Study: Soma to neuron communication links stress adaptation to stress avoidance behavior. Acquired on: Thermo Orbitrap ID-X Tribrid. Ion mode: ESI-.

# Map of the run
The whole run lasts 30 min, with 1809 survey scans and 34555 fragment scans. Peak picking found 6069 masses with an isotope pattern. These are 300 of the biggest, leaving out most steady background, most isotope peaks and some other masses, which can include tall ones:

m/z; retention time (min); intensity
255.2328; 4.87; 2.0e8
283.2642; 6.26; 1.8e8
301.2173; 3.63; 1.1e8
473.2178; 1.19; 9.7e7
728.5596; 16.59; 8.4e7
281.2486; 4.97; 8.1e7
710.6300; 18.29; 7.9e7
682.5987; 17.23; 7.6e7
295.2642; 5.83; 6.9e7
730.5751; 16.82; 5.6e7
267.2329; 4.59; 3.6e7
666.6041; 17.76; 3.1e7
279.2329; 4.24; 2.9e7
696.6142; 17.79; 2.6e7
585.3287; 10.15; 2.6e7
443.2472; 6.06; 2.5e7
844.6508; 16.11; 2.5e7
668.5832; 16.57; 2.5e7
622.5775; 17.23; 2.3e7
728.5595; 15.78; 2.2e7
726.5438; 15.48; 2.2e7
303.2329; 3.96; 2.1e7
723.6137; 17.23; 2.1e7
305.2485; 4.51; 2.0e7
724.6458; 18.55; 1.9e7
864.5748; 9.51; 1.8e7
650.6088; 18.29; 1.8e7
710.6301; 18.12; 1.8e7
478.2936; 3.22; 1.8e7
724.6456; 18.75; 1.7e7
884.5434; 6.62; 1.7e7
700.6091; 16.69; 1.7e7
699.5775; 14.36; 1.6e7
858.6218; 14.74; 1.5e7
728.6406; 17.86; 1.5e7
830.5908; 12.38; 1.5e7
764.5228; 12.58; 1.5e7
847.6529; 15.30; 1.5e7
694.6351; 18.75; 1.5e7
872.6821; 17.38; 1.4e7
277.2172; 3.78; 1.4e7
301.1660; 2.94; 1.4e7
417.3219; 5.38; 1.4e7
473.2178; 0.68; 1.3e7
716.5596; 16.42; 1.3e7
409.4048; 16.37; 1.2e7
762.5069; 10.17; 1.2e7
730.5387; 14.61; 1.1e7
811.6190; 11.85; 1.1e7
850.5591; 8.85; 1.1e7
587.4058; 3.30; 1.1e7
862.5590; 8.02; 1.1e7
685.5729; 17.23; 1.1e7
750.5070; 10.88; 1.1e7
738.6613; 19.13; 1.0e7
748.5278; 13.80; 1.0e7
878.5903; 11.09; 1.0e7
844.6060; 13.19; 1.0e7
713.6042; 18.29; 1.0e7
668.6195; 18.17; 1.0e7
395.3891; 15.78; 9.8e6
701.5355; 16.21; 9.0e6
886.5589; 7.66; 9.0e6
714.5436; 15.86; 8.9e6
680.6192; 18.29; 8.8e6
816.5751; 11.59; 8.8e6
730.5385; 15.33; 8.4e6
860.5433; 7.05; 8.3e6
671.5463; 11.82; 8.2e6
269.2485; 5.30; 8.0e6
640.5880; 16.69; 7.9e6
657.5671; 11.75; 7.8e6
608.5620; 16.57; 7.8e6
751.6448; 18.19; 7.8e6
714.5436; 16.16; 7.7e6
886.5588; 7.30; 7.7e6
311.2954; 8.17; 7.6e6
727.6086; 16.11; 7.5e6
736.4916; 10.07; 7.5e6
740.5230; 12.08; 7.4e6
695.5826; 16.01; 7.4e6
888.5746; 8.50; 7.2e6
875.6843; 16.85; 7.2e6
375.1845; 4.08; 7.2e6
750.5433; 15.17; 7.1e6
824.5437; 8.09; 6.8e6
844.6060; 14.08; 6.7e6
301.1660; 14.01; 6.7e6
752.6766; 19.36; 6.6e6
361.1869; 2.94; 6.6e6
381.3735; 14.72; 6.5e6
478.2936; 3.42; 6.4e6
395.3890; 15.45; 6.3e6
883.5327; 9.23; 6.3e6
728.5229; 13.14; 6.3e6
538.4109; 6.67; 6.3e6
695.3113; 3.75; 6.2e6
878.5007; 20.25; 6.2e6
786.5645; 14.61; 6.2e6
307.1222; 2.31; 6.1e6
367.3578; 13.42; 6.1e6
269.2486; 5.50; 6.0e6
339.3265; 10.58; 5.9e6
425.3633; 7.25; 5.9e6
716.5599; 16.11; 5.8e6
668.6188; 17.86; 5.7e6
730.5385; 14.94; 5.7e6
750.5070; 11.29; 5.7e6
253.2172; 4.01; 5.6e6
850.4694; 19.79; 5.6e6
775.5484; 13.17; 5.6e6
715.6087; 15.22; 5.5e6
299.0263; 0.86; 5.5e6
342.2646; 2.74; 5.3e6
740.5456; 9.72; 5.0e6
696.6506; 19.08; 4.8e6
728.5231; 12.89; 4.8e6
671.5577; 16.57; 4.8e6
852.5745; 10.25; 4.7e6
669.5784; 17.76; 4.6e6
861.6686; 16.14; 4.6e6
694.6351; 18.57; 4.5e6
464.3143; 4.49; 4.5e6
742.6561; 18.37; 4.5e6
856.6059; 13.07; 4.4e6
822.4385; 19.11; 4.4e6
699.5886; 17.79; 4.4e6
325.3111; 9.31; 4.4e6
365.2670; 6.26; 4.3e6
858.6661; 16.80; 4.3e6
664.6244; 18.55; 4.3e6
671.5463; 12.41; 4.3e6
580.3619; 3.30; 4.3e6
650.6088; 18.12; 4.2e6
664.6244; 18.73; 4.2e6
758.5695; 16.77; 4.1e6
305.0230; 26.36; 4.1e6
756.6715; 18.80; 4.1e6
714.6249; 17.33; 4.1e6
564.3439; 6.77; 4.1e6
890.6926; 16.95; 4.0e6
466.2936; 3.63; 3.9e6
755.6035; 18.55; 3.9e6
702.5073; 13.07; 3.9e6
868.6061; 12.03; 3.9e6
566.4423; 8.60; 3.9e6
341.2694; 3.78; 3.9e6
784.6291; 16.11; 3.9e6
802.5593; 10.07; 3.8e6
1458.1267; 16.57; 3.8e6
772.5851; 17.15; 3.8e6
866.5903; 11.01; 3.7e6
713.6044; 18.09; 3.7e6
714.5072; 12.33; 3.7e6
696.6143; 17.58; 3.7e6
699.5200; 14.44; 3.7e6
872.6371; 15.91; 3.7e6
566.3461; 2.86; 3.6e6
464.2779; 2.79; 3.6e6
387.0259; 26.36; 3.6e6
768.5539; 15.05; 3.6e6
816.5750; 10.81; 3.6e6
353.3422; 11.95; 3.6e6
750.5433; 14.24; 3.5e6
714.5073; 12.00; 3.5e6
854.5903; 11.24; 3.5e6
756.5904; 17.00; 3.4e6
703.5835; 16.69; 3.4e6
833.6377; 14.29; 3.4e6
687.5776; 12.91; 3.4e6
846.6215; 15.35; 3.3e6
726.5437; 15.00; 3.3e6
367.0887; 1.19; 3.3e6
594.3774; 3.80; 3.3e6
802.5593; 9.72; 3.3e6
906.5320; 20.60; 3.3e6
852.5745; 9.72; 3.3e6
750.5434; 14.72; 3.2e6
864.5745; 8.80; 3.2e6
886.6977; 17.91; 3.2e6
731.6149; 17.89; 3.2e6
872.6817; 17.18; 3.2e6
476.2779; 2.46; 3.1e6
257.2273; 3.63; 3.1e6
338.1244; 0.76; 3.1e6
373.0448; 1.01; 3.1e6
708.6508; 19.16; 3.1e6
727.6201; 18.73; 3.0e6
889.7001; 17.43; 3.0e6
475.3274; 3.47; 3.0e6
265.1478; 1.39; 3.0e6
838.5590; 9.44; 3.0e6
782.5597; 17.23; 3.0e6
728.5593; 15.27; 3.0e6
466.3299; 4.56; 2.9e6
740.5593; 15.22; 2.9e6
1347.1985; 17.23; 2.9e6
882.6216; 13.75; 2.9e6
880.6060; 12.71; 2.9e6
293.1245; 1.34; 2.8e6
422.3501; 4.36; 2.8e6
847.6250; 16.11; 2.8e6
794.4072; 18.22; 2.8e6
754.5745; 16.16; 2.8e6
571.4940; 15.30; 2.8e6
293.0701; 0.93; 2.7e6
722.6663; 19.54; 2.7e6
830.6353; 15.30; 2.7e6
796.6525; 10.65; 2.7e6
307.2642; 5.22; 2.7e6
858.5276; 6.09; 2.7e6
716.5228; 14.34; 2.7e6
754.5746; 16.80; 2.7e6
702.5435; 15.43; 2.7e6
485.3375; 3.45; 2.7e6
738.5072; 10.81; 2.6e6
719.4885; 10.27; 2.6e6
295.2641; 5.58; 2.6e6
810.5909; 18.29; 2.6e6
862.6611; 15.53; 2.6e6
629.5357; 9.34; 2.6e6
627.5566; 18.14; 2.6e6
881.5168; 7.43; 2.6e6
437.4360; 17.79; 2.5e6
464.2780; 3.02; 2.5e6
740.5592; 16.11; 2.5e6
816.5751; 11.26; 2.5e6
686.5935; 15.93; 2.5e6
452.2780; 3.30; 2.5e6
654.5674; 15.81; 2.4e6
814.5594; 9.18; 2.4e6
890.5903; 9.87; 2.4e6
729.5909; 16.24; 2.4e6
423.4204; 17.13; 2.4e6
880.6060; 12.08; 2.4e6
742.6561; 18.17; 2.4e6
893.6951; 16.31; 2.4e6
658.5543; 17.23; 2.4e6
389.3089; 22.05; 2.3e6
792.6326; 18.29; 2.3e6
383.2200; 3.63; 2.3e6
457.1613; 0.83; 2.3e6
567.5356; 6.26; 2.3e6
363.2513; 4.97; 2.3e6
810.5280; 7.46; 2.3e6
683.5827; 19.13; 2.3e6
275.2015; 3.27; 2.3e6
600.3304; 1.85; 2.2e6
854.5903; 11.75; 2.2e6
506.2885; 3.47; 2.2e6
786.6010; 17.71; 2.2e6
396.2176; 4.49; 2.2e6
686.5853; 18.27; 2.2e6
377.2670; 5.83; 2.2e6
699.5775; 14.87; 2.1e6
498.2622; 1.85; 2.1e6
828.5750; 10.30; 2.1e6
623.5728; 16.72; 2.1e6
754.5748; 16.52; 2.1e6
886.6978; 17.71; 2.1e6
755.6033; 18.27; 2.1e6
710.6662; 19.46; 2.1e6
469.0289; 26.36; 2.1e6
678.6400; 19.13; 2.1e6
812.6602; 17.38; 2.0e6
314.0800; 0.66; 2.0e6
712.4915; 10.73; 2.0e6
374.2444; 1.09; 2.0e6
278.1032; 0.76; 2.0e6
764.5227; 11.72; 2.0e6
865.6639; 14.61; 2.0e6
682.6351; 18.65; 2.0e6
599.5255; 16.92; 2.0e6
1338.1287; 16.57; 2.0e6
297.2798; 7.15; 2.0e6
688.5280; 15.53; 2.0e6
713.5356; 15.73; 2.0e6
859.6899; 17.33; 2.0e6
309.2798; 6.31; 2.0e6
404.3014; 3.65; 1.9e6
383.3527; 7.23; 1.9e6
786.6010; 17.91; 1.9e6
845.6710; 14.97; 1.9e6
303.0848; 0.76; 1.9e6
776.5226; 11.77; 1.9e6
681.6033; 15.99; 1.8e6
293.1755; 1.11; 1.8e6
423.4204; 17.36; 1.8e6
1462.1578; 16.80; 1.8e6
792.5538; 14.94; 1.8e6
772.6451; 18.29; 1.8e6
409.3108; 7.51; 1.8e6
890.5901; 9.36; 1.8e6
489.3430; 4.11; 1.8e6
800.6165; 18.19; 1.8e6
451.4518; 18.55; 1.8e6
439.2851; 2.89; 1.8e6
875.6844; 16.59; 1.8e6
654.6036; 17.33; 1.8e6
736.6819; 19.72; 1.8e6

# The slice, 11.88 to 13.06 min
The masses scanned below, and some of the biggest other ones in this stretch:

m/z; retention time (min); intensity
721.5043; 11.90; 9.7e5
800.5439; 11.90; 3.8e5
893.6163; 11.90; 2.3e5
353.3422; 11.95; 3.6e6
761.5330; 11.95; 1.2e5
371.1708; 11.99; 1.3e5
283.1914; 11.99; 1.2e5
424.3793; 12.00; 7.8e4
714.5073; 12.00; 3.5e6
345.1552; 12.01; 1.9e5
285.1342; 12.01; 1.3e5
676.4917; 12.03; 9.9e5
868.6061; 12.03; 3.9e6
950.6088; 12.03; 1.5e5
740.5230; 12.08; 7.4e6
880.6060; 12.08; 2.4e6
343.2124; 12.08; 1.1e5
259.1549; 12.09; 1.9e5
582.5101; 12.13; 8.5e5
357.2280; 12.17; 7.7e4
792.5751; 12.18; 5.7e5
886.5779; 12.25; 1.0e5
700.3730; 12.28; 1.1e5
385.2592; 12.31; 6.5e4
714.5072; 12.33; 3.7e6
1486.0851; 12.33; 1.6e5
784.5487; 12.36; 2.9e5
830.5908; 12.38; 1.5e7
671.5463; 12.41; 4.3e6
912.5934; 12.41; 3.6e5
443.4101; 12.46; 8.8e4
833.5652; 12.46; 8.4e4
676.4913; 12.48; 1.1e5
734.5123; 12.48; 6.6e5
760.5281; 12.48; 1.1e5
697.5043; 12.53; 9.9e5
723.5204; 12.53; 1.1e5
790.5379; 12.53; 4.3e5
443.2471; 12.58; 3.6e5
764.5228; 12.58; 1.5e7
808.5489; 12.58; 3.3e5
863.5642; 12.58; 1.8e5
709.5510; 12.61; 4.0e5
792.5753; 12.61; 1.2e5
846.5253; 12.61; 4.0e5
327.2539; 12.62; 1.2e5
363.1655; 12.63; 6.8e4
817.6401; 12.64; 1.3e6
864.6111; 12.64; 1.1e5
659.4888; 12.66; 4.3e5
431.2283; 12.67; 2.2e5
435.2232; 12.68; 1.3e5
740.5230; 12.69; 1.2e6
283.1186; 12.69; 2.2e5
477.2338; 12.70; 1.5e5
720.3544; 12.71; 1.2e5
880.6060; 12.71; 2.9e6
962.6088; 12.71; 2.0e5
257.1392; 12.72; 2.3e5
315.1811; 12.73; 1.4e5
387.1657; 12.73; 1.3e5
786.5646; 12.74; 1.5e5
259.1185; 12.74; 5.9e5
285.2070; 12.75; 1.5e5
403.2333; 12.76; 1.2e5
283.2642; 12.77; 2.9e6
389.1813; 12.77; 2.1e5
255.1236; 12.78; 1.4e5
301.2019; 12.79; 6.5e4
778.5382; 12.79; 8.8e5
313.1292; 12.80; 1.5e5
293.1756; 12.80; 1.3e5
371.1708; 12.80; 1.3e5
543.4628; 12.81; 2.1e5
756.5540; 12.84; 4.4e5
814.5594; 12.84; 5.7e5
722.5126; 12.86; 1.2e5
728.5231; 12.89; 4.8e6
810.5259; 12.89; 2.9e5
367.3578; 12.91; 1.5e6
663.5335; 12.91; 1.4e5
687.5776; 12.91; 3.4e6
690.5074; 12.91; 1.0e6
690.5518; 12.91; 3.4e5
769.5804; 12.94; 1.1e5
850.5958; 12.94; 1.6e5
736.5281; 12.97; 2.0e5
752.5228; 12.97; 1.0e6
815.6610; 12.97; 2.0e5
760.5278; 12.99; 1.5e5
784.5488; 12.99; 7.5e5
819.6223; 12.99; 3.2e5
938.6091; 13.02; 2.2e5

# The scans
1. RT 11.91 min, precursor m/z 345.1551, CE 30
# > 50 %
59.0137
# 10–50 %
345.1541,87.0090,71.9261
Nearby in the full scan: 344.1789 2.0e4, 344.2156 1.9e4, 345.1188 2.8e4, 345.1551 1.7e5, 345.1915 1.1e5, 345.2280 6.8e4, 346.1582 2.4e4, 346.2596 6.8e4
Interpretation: Composition C16H25O8-; not identified further. (p = 0.92).
Peak formulas, by exact mass: 345.1541 C16H25O8- precursor; 87.0090 C3H3O3-; 59.0137 C2H3O2-

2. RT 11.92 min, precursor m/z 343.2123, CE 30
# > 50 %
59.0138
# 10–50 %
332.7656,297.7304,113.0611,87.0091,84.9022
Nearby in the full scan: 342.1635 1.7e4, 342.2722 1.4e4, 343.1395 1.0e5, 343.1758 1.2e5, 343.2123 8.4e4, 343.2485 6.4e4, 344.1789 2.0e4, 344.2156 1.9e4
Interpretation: Composition C18H31O6-; not identified further. (p = 0.99).
Peak formulas, by exact mass: 113.0611 C6H9O2-; 87.0091 C3H3O3-; 59.0138 C2H3O2-

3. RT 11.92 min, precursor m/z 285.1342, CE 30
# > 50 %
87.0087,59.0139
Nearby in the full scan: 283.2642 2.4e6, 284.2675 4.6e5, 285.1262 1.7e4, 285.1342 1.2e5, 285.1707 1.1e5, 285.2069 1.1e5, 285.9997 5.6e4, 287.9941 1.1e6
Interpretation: Composition C14H21O6-; not identified further. (p = 0.98).
Peak formulas, by exact mass: 87.0087 C3H3O3-; 59.0139 C2H3O2-

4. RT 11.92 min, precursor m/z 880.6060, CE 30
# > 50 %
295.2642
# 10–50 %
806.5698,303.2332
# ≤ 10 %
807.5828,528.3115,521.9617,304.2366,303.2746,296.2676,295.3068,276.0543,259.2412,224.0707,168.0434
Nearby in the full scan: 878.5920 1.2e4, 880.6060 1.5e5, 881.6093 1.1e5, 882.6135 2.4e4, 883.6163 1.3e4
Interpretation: Fragments are those of a phosphatidylcholine. Mass fits PC 19:1_20:4, C47H84NO8P, as [M+CH3COO]-.
Peak formulas, by exact mass: 806.5698 C46H81NO8P- (loss of C3H6O2); 303.2332 C20H31O2-; 295.2642 C19H35O2-

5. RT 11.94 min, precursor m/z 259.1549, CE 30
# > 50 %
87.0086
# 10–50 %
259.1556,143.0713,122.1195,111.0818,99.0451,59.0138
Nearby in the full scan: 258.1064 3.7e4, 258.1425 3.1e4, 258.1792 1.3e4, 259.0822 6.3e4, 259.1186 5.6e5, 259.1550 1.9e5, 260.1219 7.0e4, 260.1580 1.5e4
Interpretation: Composition C13H23O5-; not identified further. (p = 1.00).
Peak formulas, by exact mass: 259.1556 C13H23O5- precursor; 143.0713 C7H11O3-; 111.0818 C7H11O-; 99.0451 C5H7O2-; 87.0086 C3H3O3-; 59.0138 C2H3O2-

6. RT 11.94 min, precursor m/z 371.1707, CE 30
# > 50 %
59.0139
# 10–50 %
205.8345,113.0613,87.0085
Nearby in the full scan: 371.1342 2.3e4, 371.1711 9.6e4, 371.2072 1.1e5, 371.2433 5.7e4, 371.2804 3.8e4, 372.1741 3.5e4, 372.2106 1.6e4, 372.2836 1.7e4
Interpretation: Composition C18H27O8-; not identified further. (p = 0.92).
Peak formulas, by exact mass: 113.0613 C6H9O2-; 87.0085 C3H3O3-; 59.0139 C2H3O2-

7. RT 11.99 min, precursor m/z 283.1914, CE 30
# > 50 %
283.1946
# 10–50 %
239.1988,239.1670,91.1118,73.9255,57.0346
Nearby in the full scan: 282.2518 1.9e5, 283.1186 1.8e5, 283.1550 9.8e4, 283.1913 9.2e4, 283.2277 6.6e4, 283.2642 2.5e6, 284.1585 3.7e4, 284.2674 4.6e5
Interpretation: Composition C16H27O4-; not identified further. A better scan would help confirm this. The spectrum may be mixed.

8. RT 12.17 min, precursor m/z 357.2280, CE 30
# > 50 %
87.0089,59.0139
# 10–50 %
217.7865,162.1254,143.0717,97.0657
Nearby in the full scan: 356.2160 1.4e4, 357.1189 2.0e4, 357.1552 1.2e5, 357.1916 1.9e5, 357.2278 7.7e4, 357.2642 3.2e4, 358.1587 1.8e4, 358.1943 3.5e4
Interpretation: Best ion formula, uncertain: C19H33O6-. (p = 0.64) The spectrum may be mixed.
Peak formulas, by exact mass: 143.0717 C7H11O3-; 97.0657 C6H9O-; 87.0089 C3H3O3-; 59.0139 C2H3O2-

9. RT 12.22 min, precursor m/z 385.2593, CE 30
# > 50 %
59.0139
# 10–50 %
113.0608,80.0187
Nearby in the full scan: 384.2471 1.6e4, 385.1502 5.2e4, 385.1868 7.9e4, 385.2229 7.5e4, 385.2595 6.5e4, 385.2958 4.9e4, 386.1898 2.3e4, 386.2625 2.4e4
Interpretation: Best ion formula, uncertain: C21H37O6-. (p = 0.85) The spectrum may be mixed.
Peak formulas, by exact mass: 113.0608 C6H9O2-; 59.0139 C2H3O2-

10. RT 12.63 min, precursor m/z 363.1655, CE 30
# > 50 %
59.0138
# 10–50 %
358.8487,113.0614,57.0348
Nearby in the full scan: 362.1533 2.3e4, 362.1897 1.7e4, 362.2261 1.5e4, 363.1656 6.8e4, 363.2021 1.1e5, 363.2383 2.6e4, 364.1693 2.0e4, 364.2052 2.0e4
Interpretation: Best ion formula, uncertain: C16H27O9-. (p = 0.78) The spectrum may be mixed.
Peak formulas, by exact mass: 113.0614 C6H9O2-; 59.0138 C2H3O2-; 57.0348 C3H5O-

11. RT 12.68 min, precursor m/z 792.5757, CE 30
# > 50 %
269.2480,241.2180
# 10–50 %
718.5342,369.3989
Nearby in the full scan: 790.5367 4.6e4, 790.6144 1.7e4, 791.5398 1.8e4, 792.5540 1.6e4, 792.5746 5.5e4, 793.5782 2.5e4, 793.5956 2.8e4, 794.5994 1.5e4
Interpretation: Likely formula C40H80NO8P ([M+CH3COO]-, ion C42H83NO10P-). (p = 0.86). Class: Glycerophospholipids.
Peak formulas, by exact mass: 269.2480 C17H33O2-; 241.2180 C15H29O2-

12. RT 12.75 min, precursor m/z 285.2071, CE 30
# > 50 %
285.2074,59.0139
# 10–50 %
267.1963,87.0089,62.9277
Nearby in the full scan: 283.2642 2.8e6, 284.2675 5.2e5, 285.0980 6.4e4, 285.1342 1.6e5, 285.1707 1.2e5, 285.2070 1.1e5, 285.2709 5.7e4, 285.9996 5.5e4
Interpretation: Composition C16H29O4-; not identified further. (p = 1.00).
Peak formulas, by exact mass: 285.2074 C16H29O4- precursor; 267.1963 C16H27O3- (loss of H2O); 87.0089 C3H3O3-; 59.0139 C2H3O2-

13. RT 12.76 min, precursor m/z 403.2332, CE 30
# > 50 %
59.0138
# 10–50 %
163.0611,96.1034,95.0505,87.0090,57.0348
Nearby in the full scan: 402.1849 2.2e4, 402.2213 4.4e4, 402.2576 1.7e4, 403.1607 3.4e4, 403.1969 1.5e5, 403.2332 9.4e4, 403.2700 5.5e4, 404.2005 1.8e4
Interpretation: Composition C20H35O8-; not identified further. (p = 0.96).
Peak formulas, by exact mass: 163.0611 C6H11O5-; 95.0505 C6H7O-; 87.0090 C3H3O3-; 59.0138 C2H3O2-; 57.0348 C3H5O-

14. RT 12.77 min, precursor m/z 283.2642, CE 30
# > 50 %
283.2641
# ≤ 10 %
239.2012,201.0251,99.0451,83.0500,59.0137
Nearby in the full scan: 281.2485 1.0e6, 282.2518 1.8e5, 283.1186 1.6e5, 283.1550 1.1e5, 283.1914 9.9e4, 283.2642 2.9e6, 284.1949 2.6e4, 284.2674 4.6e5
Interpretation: Composition C18H35O2-; not identified further. Possibly formed in the source. (p = 0.97).
Peak formulas, by exact mass: 283.2641 C18H35O2- precursor; 239.2012 C15H27O2- (loss of C3H8); 99.0451 C5H7O2-; 83.0500 C5H7O-; 59.0137 C2H3O2-

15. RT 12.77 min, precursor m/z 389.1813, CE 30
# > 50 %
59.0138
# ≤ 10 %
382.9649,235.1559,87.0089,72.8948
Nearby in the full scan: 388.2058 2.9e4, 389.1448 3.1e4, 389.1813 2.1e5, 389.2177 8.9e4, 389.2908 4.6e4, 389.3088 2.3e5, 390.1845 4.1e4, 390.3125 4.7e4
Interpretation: Composition C18H29O9-; not identified further. (p = 0.99).
Peak formulas, by exact mass: 235.1559 C11H23O5-; 87.0089 C3H3O3-; 59.0138 C2H3O2-

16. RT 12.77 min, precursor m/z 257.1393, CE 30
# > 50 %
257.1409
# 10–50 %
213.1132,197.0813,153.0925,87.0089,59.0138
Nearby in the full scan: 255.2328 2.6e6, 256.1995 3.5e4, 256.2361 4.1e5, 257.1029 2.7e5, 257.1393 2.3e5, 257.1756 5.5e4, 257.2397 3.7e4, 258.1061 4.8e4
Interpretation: Composition C13H21O5-; not identified further. (p = 0.94).
Peak formulas, by exact mass: 257.1409 C13H21O5- precursor; 213.1132 C11H17O4- (loss of C2H4O); 197.0813 C10H13O4- (loss of C3H8O); 153.0925 C9H13O2-; 87.0089 C3H3O3-; 59.0138 C2H3O2-

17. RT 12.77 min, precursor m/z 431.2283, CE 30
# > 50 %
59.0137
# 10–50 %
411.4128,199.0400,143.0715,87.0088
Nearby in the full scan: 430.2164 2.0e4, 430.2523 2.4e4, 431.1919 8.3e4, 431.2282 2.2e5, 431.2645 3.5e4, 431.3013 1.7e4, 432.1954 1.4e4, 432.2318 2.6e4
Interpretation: Best ion formula, uncertain: C21H35O9-. (p = 0.58).
Peak formulas, by exact mass: 199.0400 C12H7O3-; 143.0715 C7H11O3-; 87.0088 C3H3O3-; 59.0137 C2H3O2-

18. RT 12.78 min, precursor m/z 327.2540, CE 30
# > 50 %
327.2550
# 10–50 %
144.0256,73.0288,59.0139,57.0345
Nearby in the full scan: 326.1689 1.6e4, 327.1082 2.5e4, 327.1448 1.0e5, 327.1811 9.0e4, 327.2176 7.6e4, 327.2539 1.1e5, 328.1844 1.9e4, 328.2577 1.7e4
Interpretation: Composition C19H35O4-; not identified further. (p = 0.94).
Peak formulas, by exact mass: 327.2550 C19H35O4- precursor; 73.0288 C3H5O2-; 59.0139 C2H3O2-; 57.0345 C3H5O-

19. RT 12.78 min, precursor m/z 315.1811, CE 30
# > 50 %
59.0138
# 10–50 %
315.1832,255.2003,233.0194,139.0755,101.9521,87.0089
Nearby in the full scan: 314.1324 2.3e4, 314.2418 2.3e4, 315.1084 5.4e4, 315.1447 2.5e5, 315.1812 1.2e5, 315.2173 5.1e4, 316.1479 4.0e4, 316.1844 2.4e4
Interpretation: Composition C16H27O6-; not identified further. (p = 0.99).
Peak formulas, by exact mass: 315.1832 C16H27O6- precursor; 139.0755 C8H11O2-; 87.0089 C3H3O3-; 59.0138 C2H3O2-

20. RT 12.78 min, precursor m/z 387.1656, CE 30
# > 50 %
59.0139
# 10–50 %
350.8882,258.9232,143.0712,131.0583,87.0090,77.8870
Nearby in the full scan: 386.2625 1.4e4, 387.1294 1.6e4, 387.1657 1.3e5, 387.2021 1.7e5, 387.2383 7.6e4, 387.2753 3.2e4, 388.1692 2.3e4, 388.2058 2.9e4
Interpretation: Composition C18H27O9-; not identified further. (p = 0.99).
Peak formulas, by exact mass: 143.0712 C7H11O3-; 87.0090 C3H3O3-; 59.0139 C2H3O2-

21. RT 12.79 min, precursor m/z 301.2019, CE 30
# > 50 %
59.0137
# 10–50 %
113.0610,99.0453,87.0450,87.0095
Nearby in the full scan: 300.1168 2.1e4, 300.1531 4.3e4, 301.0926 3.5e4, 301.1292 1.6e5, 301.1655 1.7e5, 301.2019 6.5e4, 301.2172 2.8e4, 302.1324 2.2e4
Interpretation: Composition C16H29O5-; not identified further. (p = 0.98).
Peak formulas, by exact mass: 113.0610 C6H9O2-; 99.0453 C5H7O2-; 87.0450 C4H7O2-; 87.0095 C3H3O3-; 59.0137 C2H3O2-

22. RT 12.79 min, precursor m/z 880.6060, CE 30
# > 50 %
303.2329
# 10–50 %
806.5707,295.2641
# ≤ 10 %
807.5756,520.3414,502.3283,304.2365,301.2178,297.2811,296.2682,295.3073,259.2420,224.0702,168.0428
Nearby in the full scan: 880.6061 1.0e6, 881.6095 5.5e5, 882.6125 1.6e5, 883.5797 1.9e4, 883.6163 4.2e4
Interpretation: [M+CH3COO]- of PC 19:1_20:4, C47H84NO8P (rule-based lipid annotation).
Peak formulas, by exact mass: 806.5707 C46H81NO8P- (loss of C3H6O2); 520.3414 C26H51NO7P-; 303.2329 C20H31O2-; 301.2178 C20H29O2-; 295.2641 C19H35O2-; 168.0428 C4H11NO4P-

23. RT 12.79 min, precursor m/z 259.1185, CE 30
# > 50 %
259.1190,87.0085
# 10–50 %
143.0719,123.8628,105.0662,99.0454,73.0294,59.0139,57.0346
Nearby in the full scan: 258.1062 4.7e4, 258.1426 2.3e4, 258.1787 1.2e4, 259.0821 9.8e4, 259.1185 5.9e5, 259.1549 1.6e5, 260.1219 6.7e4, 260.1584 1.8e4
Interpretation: Composition C12H19O6-; not identified further. (p = 1.00).
Peak formulas, by exact mass: 259.1190 C12H19O6- precursor; 143.0719 C7H11O3-; 99.0454 C5H7O2-; 87.0085 C3H3O3-; 73.0294 C3H5O2-; 59.0139 C2H3O2-; 57.0346 C3H5O-

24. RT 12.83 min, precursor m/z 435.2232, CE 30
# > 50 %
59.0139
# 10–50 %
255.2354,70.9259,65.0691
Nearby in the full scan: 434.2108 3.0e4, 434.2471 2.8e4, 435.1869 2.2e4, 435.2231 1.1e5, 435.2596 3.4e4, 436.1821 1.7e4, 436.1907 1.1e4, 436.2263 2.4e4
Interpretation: Best ion formula, uncertain: C20H35O10-. A better scan would help confirm this.

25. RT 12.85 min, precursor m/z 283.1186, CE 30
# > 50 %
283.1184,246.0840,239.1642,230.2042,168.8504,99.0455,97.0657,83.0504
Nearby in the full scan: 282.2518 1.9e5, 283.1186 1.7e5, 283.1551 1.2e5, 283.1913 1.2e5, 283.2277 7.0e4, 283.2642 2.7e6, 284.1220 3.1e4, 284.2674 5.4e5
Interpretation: Best ion formula, uncertain: C14H19O6-. A better scan would help confirm this. The spectrum may be mixed.

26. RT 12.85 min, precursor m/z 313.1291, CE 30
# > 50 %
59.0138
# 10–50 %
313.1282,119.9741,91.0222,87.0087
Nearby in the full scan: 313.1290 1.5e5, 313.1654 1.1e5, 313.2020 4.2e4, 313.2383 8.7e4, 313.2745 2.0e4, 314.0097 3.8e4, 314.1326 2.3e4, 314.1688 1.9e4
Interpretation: Best ion formula, uncertain: C15H21O7-. A better scan would help confirm this. (p = 0.85) The spectrum may be mixed.
Peak formulas, by exact mass: 313.1282 C15H21O7- precursor; 87.0087 C3H3O3-; 59.0138 C2H3O2-

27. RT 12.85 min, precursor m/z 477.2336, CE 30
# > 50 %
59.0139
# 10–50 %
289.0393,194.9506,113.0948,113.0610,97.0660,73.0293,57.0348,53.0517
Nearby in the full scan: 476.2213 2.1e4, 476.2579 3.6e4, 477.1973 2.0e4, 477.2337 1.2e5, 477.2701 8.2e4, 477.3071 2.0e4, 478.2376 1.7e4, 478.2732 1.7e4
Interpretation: Best ion formula, uncertain: C22H37O11-. (p = 0.68) The spectrum may be mixed.
Peak formulas, by exact mass: 113.0610 C6H9O2-; 97.0660 C6H9O-; 73.0293 C3H5O2-; 59.0139 C2H3O2-; 57.0348 C3H5O-

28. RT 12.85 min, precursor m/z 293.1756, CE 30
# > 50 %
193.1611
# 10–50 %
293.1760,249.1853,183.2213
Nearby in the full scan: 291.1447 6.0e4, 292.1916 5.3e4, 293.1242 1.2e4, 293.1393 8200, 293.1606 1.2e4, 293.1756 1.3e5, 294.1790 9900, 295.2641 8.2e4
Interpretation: Likely formula C17H26O4 ([M-H]-, ion C17H25O4-).

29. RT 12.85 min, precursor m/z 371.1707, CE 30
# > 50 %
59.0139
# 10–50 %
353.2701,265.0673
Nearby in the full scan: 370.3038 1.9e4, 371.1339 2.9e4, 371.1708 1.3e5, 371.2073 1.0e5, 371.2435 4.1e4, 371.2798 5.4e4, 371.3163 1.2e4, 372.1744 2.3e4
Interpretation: Best ion formula, uncertain: C18H27O8-. (p = 0.85) The spectrum may be mixed.
Peak formulas, by exact mass: 59.0139 C2H3O2-

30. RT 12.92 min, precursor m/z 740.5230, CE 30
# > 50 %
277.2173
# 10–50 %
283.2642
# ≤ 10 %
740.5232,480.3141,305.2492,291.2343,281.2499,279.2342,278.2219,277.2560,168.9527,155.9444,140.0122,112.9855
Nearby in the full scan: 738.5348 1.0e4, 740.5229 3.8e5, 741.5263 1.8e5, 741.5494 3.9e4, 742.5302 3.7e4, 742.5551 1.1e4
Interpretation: Lipid: PE 18:0_18:3 (C41H76NO8P, [M-H]-). Double-bond positions are not determined.
Peak formulas, by exact mass: 740.5232 C41H75NO8P- precursor; 305.2492 C20H33O2-; 283.2642 C18H35O2-; 277.2173 C18H29O2-; 140.0122 C2H7NO4P-

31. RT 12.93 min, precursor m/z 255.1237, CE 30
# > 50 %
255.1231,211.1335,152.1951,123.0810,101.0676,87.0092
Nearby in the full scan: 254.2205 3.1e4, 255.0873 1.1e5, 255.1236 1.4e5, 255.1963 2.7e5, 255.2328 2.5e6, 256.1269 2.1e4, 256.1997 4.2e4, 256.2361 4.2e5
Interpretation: Composition C13H19O5-; not identified further. (p = 0.93).
Candidates for C13H20O5 [M-H]-, with the chance of each: Tricladic acid A, C=C(C(=O)O)C(=CCCCCCC(C)O)C(=O)O (0.09); Tricladic acid B, C=C(C(=O)O)C(=CCCCCC(O)CC)C(=O)O (0.06); Tricladic acid C, C=C(C(=O)O)C(=CCCCCCCCO)C(=O)O (0.04); other (0.81)
Peak formulas, by exact mass: 255.1231 C13H19O5- precursor; 211.1335 C12H19O3- (loss of CO2); 123.0810 C8H11O-; 87.0092 C3H3O3-

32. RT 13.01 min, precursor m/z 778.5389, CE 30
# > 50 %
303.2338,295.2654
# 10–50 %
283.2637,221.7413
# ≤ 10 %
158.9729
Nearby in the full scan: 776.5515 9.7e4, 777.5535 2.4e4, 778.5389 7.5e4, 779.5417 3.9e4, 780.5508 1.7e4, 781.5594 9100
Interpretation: Likely formula C44H78NO8P ([M-H]-, ion C44H77NO8P-). (p = 0.96). Class: Glycerophospholipids.
Peak formulas, by exact mass: 303.2338 C20H31O2-; 283.2637 C18H35O2-

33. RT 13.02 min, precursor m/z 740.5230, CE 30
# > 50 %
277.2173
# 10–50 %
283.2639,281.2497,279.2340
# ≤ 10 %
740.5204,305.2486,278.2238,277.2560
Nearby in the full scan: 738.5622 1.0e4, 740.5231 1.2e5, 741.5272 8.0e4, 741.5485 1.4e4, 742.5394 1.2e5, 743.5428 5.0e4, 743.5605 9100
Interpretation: Likely formula C41H76NO8P ([M-H]-, ion C41H75NO8P-). (p = 0.98). Class: Glycerophospholipids.
Peak formulas, by exact mass: 740.5204 C41H75NO8P- precursor; 305.2486 C20H33O2-; 283.2639 C18H35O2-; 277.2173 C18H29O2-

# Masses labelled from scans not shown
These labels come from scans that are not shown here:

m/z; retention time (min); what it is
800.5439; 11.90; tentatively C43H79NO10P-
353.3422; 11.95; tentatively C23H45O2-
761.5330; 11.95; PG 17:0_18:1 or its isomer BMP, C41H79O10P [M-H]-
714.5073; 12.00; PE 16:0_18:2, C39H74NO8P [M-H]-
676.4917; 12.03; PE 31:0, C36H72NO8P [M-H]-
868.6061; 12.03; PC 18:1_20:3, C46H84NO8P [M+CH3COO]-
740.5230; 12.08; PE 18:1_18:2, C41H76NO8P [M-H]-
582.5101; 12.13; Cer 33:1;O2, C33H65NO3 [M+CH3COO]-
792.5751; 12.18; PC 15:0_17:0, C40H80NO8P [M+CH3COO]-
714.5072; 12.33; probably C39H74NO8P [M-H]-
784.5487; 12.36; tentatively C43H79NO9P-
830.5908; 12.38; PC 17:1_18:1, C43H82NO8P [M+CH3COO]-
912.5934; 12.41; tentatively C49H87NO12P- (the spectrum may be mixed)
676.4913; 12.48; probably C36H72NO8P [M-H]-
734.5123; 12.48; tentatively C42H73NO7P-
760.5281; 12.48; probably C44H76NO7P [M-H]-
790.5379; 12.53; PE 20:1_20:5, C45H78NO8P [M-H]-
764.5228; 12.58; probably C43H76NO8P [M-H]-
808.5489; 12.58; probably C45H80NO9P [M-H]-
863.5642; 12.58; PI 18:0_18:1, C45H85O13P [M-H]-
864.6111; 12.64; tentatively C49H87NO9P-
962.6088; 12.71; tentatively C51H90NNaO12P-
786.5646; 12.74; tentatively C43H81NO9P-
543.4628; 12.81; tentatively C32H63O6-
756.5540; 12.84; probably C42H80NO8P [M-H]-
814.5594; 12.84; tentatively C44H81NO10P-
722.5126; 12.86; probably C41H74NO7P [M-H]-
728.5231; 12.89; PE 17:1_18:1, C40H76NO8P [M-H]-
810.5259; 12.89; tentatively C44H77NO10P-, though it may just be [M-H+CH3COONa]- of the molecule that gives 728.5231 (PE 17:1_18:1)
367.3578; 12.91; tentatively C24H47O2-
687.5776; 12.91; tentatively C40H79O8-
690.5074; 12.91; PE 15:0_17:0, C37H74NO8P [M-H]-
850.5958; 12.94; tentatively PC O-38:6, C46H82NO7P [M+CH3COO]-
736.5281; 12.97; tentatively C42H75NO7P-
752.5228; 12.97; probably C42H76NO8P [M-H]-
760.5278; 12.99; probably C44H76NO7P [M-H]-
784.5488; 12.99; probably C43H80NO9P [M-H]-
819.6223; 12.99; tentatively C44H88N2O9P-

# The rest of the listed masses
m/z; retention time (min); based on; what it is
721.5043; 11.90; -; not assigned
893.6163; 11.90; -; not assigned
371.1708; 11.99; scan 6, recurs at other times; C18H27O8- (perhaps background, or a peak's tail)
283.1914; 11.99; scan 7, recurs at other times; probably C16H27O4- (the spectrum may be mixed) (perhaps background, or a peak's tail)
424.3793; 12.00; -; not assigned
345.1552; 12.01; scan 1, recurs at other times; C16H25O8- (perhaps background, or a peak's tail)
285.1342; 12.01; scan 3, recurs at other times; C14H21O6- (perhaps background, or a peak's tail)
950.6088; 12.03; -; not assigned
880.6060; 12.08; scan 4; PC 19:1_20:4, C47H84NO8P [M+CH3COO]-
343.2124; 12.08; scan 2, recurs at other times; C18H31O6- (perhaps background, or a peak's tail)
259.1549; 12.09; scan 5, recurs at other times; C13H23O5- (perhaps background, or a peak's tail)
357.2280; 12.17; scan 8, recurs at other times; tentatively C19H33O6- (the spectrum may be mixed) (perhaps background, or a peak's tail)
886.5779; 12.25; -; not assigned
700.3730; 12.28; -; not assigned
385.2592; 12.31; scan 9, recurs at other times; tentatively C21H37O6- (the spectrum may be mixed) (perhaps background, or a peak's tail)
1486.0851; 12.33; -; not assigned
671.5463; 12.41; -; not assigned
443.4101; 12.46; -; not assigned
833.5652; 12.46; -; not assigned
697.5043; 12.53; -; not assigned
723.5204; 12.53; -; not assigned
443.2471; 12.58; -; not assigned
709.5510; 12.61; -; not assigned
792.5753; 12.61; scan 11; probably C40H80NO8P [M+CH3COO]-
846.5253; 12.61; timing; probably [M-H+CH3COONa]- of the molecule that gives 764.5228 (C43H76NO8P)
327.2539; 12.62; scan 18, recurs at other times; C19H35O4- (perhaps background, or a peak's tail)
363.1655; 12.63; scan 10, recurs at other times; tentatively C16H27O9- (the spectrum may be mixed) (perhaps background, or a peak's tail)
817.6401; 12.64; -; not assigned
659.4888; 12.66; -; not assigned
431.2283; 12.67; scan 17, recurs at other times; tentatively C21H35O9- (perhaps background, or a peak's tail)
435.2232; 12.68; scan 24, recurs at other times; tentatively C20H35O10- (perhaps background, or a peak's tail)
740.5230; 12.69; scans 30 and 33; PE 18:0_18:3, C41H76NO8P [M-H]-
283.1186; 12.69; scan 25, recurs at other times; tentatively C14H19O6- (the spectrum may be mixed) (perhaps background, or a peak's tail)
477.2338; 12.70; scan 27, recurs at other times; tentatively C22H37O11- (the spectrum may be mixed) (perhaps background, or a peak's tail)
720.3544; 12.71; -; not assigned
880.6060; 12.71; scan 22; PC 19:1_20:4, C47H84NO8P [M+CH3COO]-
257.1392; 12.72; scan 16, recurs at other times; C13H21O5- (perhaps background, or a peak's tail)
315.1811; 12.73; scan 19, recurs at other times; C16H27O6- (perhaps background, or a peak's tail)
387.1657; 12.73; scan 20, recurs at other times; C18H27O9- (perhaps background, or a peak's tail)
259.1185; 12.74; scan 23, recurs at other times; C12H19O6- (perhaps background, or a peak's tail)
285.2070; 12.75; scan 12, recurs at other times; C16H29O4- (perhaps background, or a peak's tail)
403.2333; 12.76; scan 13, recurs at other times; C20H35O8- (perhaps background, or a peak's tail)
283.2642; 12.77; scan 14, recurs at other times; C18H35O2- (perhaps background, or a peak's tail)
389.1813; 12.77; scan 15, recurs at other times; C18H29O9- (perhaps background, or a peak's tail)
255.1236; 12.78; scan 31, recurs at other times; C13H19O5- (perhaps background, or a peak's tail)
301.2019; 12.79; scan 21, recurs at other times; C16H29O5- (perhaps background, or a peak's tail)
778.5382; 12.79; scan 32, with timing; probably C44H78NO8P [M-H]-, though it may just be [M+Na-2H]- of the molecule that gives 756.5540 (C42H80NO8P)
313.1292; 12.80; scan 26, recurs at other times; tentatively C15H21O7- (the spectrum may be mixed) (perhaps background, or a peak's tail)
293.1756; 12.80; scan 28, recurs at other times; probably C17H26O4 [M-H]- (perhaps background, or a peak's tail)
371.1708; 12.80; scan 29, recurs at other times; tentatively C18H27O8- (the spectrum may be mixed) (perhaps background, or a peak's tail)
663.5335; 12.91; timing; probably [M+Cl]- of the molecule that gives 687.5776 (tentatively C38H76O6)
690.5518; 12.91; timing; probably [M+NO3]- of the molecule that gives 687.5776 (tentatively C38H76O6)
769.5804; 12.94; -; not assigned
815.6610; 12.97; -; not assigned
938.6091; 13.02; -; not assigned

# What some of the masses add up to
- At 12.58 min, 2 masses probably come from one molecule, C43H76NO8P: 764.5228 [M-H]- and 846.5253 [M-H+CH3COONa]-.
- At 12.91 min, 3 masses probably come from one molecule, C38H76O6: 687.5776 [M+CH3COO]-, 663.5335 [M+Cl]- and 690.5518 [M+NO3]-.